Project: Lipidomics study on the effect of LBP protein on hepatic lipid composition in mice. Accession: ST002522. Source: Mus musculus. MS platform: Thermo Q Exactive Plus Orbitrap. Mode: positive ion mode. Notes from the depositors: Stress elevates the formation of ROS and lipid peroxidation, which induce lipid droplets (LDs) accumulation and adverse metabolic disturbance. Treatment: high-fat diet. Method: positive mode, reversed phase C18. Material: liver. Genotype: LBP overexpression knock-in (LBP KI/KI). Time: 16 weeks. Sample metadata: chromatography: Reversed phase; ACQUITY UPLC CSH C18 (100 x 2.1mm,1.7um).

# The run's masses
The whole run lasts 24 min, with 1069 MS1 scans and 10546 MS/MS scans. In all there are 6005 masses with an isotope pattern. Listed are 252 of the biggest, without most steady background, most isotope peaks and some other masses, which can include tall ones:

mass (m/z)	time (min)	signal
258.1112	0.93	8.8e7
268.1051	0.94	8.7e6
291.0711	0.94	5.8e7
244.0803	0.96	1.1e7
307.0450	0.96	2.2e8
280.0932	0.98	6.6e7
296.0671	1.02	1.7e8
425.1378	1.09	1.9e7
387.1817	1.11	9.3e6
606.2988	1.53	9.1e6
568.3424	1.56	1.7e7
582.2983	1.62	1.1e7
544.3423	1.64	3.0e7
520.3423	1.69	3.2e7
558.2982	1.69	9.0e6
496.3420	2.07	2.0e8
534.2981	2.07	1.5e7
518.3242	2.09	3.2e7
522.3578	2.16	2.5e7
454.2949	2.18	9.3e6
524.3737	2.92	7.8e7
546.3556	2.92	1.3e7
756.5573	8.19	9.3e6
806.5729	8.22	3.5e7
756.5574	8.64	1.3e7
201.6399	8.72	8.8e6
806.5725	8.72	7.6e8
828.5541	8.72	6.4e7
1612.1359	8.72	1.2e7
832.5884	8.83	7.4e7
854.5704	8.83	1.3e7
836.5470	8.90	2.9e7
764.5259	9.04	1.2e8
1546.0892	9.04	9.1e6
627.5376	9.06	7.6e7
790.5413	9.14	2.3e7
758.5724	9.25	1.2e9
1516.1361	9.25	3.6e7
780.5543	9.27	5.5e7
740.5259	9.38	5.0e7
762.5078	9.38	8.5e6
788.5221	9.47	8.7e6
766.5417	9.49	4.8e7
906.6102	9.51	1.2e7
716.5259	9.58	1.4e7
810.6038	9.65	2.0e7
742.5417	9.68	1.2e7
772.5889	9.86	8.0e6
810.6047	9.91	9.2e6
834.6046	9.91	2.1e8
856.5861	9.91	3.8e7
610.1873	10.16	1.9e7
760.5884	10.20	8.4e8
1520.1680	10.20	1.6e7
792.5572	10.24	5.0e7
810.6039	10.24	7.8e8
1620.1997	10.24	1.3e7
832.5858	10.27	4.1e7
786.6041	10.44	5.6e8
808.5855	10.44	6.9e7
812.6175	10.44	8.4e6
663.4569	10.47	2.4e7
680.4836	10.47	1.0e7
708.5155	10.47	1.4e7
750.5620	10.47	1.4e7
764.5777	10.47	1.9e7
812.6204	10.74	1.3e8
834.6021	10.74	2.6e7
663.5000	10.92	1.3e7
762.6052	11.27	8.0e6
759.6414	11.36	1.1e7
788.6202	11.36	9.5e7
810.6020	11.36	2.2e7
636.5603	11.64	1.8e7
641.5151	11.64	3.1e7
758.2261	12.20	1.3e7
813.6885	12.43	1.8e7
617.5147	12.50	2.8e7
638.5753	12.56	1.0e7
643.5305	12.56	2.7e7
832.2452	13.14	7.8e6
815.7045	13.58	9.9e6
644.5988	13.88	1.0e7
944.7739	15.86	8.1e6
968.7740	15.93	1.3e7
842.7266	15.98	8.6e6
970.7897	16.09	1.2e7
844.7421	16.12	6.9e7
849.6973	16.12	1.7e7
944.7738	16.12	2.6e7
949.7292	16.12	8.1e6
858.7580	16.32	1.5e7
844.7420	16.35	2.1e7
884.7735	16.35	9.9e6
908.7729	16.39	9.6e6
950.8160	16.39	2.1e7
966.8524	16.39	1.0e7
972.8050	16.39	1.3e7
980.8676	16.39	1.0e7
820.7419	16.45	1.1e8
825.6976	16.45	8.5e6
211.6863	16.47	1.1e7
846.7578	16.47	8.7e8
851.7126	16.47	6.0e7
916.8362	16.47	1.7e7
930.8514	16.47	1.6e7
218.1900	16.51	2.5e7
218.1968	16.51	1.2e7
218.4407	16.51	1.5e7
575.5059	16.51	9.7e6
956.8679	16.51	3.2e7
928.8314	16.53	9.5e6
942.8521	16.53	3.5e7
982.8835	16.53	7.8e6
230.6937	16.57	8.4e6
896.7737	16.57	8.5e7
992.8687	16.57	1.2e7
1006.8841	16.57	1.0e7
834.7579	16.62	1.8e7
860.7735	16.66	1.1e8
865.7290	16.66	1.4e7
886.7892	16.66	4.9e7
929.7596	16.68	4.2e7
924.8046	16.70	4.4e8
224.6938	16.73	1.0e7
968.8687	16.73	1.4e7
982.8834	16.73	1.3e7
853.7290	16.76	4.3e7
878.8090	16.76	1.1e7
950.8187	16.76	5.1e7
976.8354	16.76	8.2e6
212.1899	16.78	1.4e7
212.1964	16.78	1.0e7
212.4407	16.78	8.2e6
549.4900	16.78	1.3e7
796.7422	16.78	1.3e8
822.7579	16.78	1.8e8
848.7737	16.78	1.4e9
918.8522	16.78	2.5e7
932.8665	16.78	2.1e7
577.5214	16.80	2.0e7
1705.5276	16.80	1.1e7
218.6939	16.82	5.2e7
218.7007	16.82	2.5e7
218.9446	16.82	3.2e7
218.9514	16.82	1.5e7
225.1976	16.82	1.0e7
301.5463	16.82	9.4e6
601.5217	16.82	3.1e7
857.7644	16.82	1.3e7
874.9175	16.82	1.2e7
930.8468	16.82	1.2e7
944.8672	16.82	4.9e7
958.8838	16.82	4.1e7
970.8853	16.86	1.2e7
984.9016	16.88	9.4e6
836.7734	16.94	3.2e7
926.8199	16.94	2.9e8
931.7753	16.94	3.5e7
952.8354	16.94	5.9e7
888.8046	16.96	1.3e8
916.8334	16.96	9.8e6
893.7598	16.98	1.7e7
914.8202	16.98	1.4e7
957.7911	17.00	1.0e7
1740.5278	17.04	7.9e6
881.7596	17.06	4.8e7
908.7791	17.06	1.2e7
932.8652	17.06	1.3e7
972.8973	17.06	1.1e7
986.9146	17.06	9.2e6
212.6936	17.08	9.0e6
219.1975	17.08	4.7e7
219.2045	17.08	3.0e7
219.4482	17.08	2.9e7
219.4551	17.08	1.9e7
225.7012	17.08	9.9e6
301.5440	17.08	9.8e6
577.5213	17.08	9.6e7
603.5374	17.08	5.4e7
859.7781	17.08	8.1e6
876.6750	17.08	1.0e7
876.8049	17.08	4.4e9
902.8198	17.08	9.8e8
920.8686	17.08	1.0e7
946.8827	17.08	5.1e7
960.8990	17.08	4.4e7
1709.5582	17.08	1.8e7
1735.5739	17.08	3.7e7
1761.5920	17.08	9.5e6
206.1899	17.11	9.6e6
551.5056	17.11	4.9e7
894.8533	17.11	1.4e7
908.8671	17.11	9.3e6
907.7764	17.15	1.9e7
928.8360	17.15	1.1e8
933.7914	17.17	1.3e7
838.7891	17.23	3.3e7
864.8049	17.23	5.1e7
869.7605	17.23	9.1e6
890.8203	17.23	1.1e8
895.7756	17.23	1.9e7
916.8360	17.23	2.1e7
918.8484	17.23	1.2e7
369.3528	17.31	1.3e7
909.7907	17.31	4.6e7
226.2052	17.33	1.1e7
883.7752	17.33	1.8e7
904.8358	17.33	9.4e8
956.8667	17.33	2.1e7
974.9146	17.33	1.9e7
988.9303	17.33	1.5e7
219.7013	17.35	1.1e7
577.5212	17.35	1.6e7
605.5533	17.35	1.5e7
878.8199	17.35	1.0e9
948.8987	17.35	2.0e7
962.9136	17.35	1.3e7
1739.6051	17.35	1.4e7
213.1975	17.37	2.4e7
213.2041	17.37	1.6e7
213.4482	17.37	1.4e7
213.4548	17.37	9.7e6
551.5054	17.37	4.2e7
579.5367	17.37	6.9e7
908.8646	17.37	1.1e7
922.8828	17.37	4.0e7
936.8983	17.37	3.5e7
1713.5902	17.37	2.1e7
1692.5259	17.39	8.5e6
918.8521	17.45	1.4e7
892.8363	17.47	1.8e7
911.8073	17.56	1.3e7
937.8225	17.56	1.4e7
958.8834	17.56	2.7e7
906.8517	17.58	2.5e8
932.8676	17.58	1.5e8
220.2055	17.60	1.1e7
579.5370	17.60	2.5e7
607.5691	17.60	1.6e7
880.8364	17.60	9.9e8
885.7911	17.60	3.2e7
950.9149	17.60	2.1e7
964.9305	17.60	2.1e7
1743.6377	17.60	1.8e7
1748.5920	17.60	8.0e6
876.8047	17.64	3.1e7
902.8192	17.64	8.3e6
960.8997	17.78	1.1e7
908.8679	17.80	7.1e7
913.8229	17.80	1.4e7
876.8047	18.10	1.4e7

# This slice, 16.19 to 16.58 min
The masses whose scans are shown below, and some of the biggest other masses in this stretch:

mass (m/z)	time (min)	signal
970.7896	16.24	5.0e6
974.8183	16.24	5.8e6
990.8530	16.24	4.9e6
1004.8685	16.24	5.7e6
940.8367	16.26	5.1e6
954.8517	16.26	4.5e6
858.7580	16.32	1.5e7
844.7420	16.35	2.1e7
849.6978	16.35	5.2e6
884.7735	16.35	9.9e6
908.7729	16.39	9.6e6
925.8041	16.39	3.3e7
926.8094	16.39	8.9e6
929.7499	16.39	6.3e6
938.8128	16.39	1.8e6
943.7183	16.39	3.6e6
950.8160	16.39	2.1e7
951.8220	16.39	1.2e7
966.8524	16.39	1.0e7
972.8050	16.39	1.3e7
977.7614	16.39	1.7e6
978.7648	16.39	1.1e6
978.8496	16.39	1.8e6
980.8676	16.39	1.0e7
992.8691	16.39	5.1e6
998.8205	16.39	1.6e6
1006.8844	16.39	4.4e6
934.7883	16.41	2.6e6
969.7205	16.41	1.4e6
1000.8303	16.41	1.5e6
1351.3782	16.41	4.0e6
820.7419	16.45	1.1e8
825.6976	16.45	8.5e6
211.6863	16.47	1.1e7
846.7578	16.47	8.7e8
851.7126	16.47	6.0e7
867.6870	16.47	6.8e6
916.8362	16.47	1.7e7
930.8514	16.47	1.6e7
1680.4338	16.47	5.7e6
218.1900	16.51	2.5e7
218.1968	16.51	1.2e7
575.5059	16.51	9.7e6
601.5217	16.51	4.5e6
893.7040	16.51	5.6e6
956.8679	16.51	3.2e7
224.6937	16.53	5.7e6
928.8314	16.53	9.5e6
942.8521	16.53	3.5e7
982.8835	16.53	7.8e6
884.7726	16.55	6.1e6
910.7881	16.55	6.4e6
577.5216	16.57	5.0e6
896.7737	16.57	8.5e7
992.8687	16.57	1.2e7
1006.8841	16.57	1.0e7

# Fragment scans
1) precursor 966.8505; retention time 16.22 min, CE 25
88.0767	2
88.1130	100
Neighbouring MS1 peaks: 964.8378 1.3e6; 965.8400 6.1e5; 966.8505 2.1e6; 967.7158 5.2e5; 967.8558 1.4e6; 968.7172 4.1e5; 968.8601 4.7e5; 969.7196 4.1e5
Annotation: Best ion formula, uncertain: C62H112NO6+.

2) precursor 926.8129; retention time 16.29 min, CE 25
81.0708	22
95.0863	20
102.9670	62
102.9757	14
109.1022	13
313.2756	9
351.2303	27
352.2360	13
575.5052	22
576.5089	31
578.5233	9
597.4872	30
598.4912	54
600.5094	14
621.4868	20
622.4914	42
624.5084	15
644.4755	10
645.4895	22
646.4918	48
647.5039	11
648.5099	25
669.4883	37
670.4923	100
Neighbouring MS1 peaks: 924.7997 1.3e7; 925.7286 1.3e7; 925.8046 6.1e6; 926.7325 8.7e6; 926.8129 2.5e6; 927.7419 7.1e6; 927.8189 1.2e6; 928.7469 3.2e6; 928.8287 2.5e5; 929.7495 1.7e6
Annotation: Best ion formula, uncertain: C59H106NO6+. The selected precursor is its M+2 isotope peak. The spectrum may be mixed.

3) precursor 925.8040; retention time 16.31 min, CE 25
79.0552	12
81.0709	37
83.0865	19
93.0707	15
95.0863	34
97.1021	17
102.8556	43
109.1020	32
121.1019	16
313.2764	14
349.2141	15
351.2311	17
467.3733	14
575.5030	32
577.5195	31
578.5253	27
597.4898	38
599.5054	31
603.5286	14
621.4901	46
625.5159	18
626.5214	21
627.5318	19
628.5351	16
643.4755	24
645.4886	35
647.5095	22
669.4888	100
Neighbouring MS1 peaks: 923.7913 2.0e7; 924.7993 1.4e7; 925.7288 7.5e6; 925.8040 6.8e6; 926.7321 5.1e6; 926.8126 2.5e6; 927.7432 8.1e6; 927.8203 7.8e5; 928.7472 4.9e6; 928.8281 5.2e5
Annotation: Best ion formula, uncertain: C58H105N2O6+. Another ion of the same compound would help confirm this. The spectrum may be mixed.
Peak formulas, by exact mass:
- 79.0552 C6H7+
- 81.0709 C6H9+
- 83.0865 C6H11+
- 93.0707 C7H9+
- 95.0863 C7H11+
- 97.1021 C7H13+
- 109.1020 C8H13+
- 121.1019 C9H13+
- 313.2764 C19H37O3+
- 349.2141 C19H29N2O4+
- 351.2311 C19H31N2O4+
- 575.5030 C32H67N2O6+
- 577.5195 C32H69N2O6+
- 597.4898 C34H65N2O6+
- 599.5054 C34H67N2O6+
- 603.5286 C38H69NO4+•
- 621.4901 C36H65N2O6+
- 626.5214 C40H68NO4+
- 628.5351 C40H70NO4+
- 643.4755 C38H63N2O6+
- 645.4886 C38H65N2O6+

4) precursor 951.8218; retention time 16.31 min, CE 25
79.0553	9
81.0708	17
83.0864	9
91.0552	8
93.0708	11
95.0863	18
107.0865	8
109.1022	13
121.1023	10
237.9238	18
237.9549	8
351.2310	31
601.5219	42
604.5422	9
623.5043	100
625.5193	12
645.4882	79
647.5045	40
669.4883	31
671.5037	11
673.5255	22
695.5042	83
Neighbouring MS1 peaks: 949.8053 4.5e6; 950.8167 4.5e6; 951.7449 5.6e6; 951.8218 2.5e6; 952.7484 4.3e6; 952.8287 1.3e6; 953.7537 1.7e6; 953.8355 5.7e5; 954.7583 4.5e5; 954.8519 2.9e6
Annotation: Best ion formula, uncertain: C61H108NO6+. The selected precursor is its M+1 isotope peak. The spectrum may be mixed.

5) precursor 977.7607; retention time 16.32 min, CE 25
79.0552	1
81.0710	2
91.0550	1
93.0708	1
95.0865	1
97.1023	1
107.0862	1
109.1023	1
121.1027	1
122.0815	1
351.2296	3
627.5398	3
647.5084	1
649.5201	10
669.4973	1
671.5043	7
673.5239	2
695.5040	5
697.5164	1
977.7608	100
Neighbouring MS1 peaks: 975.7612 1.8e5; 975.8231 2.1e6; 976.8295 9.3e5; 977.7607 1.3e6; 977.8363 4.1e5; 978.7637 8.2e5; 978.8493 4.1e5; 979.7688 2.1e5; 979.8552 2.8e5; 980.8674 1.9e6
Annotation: Best ion formula, uncertain: C63H102NaO6+.
Peak formulas, by exact mass:
- 79.0552 C6H7+
- 81.0710 C6H9+
- 91.0550 C7H7+
- 93.0708 C7H9+
- 95.0865 C7H11+
- 97.1023 C7H13+
- 107.0862 C8H11+
- 109.1023 C8H13+
- 121.1027 C9H13+
- 649.5201 C41H70NaO4+
- 671.5043 C43H68NaO4+
- 695.5040 C45H68NaO4+
- 977.7608 precursor

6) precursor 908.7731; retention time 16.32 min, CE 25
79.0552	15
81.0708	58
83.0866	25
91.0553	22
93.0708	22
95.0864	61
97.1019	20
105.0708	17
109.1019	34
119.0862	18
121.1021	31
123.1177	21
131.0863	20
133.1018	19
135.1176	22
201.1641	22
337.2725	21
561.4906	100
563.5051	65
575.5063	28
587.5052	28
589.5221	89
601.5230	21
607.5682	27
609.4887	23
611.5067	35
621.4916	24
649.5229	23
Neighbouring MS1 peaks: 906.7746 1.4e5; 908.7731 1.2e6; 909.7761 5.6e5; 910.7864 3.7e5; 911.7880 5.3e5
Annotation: Level 3: TG 55:7 | C58H98O6 | [M+NH4]+.
Peak formulas, by exact mass:
- 79.0552 C6H7+
- 81.0708 C6H9+
- 83.0866 C6H11+
- 91.0553 C7H7+
- 93.0708 C7H9+
- 95.0864 C7H11+
- 97.1019 C7H13+
- 105.0708 C8H9+
- 109.1019 C8H13+
- 119.0862 C9H11+
- 121.1021 C9H13+
- 123.1177 C9H15+
- 131.0863 C10H11+
- 133.1018 C10H13+
- 135.1176 C10H15+
- 561.4906 C36H65O4+
- 575.5063 C37H67O4+
- 589.5221 C38H69O4+
- 601.5230 C39H69O4+
- 611.5067 C40H67O4+
- 621.4916 C41H65O4+
- 649.5229 C43H69O4+

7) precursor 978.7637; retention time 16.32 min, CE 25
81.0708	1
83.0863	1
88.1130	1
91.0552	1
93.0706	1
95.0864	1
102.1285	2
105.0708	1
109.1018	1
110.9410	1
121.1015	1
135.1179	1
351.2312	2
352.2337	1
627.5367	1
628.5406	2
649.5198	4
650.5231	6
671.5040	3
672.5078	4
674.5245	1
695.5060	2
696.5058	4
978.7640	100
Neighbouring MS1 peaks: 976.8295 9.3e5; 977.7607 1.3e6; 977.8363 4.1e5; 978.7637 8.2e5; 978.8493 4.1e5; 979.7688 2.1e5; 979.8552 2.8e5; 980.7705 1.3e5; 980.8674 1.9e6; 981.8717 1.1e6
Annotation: Best ion formula, uncertain: C63H102NaO6+. The selected precursor is its M+1 isotope peak.

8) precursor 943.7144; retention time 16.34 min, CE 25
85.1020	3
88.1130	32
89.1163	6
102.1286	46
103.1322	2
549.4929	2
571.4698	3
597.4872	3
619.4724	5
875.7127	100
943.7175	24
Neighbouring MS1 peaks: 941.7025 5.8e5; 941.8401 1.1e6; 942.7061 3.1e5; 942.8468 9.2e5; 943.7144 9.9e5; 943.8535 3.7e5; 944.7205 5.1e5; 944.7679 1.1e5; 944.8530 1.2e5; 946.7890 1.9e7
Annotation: Low-mass fragments fit 102.1286 C6H16N+, 88.1130 C5H14N+.

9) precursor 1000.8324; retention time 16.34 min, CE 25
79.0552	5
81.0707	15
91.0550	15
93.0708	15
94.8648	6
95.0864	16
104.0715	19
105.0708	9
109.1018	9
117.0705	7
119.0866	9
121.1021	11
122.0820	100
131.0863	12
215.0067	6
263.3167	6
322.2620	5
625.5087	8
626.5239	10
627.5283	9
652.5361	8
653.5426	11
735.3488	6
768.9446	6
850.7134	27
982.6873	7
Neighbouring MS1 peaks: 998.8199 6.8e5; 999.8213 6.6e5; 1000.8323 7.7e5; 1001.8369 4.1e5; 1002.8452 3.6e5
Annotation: Composition C65H110NO6+; not identified further. Likely class: Glycerolipids. A better scan would help confirm this.
Peak formulas, by exact mass:
- 79.0552 C6H7+
- 81.0707 C6H9+
- 91.0550 C7H7+
- 93.0708 C7H9+
- 95.0864 C7H11+
- 105.0708 C8H9+
- 109.1018 C8H13+
- 117.0705 C9H9+
- 119.0866 C9H11+
- 121.1021 C9H13+
- 131.0863 C10H11+
- 322.2620 C16H36NO5+
- 652.5361 C42H70NO4+
- 653.5426 C42H71NO4+•
- 850.7134 C55H94O6+•

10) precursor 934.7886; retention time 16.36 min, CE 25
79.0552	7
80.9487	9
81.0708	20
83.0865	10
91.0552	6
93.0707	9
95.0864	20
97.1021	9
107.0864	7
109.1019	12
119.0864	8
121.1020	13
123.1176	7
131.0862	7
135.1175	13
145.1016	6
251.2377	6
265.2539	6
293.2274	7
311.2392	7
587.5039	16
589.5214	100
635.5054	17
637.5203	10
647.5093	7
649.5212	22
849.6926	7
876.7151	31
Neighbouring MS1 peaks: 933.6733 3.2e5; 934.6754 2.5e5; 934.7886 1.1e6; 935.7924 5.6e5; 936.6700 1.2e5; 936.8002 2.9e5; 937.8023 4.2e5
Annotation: Composition C60H104NO6+; not identified further.

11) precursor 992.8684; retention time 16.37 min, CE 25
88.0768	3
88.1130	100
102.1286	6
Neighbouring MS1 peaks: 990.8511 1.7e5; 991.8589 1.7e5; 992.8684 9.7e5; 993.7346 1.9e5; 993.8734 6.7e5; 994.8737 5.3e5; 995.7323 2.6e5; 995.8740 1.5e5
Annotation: Best ion formula, uncertain: C64H114NO6+.

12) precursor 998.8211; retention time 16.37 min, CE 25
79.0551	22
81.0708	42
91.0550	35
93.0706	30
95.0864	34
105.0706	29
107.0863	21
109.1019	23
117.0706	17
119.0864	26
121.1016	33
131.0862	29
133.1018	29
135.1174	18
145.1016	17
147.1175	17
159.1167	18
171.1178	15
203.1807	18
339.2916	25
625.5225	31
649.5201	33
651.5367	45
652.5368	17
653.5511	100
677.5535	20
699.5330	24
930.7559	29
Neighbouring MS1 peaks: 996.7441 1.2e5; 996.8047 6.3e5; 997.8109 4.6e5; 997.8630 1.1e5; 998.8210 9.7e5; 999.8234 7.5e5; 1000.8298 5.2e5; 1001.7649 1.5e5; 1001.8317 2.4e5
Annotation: Composition C65H108NO6+; not identified further. Likely class: Glycerolipids.
Peak formulas, by exact mass:
- 79.0551 C6H7+
- 81.0708 C6H9+
- 91.0550 C7H7+
- 93.0706 C7H9+
- 95.0864 C7H11+
- 105.0706 C8H9+
- 107.0863 C8H11+
- 109.1019 C8H13+
- 117.0706 C9H9+
- 119.0864 C9H11+
- 121.1016 C9H13+
- 131.0862 C10H11+
- 133.1018 C10H13+
- 135.1174 C10H15+
- 145.1016 C11H13+
- 147.1175 C11H15+
- 171.1178 C13H15+
- 203.1807 C15H23+
- 339.2916 C21H39O3+
- 625.5225 C41H69O4+
- 652.5368 C42H70NO4+
- 677.5535 C45H73O4+
- 930.7559 C64H98O4+•

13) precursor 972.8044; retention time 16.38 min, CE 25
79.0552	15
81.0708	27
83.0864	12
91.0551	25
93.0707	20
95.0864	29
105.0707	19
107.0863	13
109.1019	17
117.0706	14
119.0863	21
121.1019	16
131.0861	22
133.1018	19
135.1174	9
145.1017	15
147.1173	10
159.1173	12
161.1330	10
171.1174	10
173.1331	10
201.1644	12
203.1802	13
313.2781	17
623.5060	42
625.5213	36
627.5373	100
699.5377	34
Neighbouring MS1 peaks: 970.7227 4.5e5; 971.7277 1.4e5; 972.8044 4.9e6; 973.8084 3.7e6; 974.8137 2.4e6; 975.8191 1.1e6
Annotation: Composition C63H106NO6+; not identified further. Likely class: Glycerolipids.
Peak formulas, by exact mass:
- 79.0552 C6H7+
- 81.0708 C6H9+
- 83.0864 C6H11+
- 91.0551 C7H7+
- 93.0707 C7H9+
- 95.0864 C7H11+
- 105.0707 C8H9+
- 107.0863 C8H11+
- 109.1019 C8H13+
- 117.0706 C9H9+
- 119.0863 C9H11+
- 121.1019 C9H13+
- 131.0861 C10H11+
- 133.1018 C10H13+
- 135.1174 C10H15+
- 145.1017 C11H13+
- 147.1173 C11H15+
- 159.1173 C12H15+
- 161.1330 C12H17+
- 171.1174 C13H15+
- 173.1331 C13H17+
- 203.1802 C15H23+
- 313.2781 C22H35N+•
- 623.5060 C41H67O4+
- 699.5377 C47H71O4+

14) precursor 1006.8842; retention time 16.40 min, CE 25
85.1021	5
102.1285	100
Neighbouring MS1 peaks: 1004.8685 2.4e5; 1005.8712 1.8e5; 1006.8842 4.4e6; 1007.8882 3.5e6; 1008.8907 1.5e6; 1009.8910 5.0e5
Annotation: Best ion formula, uncertain: C65H116NO6+.
Peak formulas, by exact mass:
- 85.1021 C6H13+

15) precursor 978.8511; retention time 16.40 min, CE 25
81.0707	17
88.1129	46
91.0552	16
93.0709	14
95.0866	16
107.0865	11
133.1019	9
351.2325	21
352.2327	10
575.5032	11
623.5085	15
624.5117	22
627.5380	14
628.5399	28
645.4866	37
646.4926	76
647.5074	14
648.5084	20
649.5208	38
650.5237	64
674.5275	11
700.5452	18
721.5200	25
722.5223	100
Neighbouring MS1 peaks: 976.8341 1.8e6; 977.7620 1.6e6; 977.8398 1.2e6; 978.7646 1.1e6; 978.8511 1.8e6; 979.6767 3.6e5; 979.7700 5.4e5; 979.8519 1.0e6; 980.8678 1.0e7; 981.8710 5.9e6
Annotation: Best ion formula, uncertain: C61H113NNaO6+. Another ion of the same compound would help confirm this.

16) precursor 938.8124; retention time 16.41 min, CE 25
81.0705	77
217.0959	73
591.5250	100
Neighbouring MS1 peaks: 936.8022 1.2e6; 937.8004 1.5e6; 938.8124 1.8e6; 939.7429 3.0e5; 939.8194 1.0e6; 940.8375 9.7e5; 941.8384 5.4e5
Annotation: Best ion formula, uncertain: C60H106NO6+. Likely class: Glycerolipids. The selected precursor is its M+2 isotope peak.

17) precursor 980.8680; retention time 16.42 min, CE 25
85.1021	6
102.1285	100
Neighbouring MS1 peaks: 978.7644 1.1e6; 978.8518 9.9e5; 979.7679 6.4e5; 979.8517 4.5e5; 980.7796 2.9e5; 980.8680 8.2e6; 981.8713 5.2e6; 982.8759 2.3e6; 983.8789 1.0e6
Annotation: Best ion formula, uncertain: C63H114NO6+.
Peak formulas, by exact mass:
- 85.1021 C6H13+

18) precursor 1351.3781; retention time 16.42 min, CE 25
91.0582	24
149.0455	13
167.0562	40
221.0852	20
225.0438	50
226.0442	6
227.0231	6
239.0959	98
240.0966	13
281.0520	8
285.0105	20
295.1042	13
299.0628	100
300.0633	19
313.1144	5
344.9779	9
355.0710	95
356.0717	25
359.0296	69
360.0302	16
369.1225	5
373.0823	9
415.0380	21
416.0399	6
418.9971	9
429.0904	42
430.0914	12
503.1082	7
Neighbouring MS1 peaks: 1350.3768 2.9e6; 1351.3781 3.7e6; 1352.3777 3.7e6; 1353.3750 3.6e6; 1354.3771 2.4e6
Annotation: Likely siloxane background ion.

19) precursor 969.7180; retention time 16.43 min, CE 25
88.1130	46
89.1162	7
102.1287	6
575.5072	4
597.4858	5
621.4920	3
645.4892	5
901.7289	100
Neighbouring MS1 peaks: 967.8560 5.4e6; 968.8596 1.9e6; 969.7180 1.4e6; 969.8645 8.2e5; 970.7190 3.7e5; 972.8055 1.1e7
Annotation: Low-mass fragments fit 102.1287 C6H16N+, 88.1130 C5H14N+.

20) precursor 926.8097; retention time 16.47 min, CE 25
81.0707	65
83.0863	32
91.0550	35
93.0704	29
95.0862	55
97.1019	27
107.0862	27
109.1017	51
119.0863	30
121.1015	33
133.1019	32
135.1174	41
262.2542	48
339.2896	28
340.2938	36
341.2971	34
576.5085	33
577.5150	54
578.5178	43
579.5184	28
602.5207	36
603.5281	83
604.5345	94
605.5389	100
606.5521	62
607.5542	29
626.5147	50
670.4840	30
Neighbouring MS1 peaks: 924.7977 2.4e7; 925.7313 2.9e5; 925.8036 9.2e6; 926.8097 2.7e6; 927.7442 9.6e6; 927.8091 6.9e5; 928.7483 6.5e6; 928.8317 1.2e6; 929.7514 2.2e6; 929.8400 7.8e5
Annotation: Best ion formula, uncertain: C59H106NO6+. The selected precursor is its M+2 isotope peak.

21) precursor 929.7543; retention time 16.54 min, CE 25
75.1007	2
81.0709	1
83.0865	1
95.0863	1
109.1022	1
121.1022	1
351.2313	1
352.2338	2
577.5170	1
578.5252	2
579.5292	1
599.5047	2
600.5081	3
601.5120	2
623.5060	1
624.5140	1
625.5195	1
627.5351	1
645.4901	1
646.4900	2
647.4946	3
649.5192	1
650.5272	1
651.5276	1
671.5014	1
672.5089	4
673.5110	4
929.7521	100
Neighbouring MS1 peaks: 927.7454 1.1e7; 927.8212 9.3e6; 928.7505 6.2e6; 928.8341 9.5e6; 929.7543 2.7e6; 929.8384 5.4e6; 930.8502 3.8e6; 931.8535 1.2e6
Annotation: Best ion formula, uncertain: C59H100NaO6+. The selected precursor is its M+2 isotope peak. The spectrum may be mixed.

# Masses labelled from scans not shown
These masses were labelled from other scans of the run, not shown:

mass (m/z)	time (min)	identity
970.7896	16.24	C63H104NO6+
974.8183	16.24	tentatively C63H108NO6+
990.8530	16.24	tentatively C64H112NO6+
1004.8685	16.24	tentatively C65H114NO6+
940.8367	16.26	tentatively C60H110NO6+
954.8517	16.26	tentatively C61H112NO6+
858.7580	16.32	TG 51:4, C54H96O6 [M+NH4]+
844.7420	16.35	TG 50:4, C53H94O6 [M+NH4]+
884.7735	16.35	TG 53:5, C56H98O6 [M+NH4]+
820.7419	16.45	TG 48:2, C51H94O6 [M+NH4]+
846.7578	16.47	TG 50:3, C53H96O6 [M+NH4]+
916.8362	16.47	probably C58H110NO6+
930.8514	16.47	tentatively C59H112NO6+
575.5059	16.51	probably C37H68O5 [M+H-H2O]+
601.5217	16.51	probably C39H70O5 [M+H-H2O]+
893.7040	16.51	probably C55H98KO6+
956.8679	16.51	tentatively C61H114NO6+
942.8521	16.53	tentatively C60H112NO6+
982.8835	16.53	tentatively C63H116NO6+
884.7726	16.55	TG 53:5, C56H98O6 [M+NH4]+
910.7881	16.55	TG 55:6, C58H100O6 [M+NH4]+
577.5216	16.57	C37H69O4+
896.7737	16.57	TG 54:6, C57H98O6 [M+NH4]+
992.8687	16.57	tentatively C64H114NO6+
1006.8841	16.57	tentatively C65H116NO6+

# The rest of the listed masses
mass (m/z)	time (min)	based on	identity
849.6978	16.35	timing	probably [M+Na]+ of the molecule that gives 844.7420 (TG 50:4)
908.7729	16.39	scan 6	TG 55:7, C58H98O6 [M+NH4]+
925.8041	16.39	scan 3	tentatively C58H105N2O6+ (the spectrum may be mixed)
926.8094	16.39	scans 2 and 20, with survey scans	probably an isotope peak of 922.7886
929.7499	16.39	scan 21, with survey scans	probably an isotope peak of 927.7439
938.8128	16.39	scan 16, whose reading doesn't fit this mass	unknown
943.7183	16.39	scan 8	unknown
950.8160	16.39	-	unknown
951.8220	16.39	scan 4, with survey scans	probably an isotope peak of 950.8160
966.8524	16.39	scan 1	tentatively C62H112NO6+
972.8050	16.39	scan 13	C63H106NO6+
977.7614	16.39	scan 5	tentatively C63H102NaO6+
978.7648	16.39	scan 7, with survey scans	probably an isotope peak of 977.7614
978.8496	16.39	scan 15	tentatively C61H113NNaO6+
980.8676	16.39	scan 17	tentatively C63H114NO6+
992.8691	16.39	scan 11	tentatively C64H114NO6+
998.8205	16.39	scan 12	C65H108NO6+
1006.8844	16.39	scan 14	tentatively C65H116NO6+
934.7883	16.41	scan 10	probably C60H104NO6+
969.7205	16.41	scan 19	unknown
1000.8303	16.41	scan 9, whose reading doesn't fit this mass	unknown
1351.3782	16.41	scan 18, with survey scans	probably an isotope peak of 1350.3765
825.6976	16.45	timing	probably [M+Na]+ of the molecule that gives 820.7419 (TG 48:2)
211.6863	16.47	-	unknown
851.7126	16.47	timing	probably [M+Na]+ of the molecule that gives 846.7578 (TG 50:3)
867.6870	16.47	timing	probably [M+K]+ of the molecule that gives 846.7578 (TG 50:3)
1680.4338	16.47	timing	probably [2M+Na]+ of the molecule that gives 846.7578 (TG 50:3)
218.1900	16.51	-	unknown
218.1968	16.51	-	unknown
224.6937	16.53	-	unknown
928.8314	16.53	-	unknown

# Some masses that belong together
- At 16.35 min, 2 masses probably come from one molecule, TG 50:4 (C53H94O6): 844.7420 [M+NH4]+ and 849.6978 [M+Na]+.
- At 16.45 min, 2 masses probably come from one molecule, TG 48:2 (C51H94O6): 820.7419 [M+NH4]+ and 825.6976 [M+Na]+.
- At 16.47 min, 4 masses probably come from one molecule, TG 50:3 (C53H96O6): 846.7578 [M+NH4]+, 851.7126 [M+Na]+, 867.6870 [M+K]+ and 1680.4338 [2M+Na]+.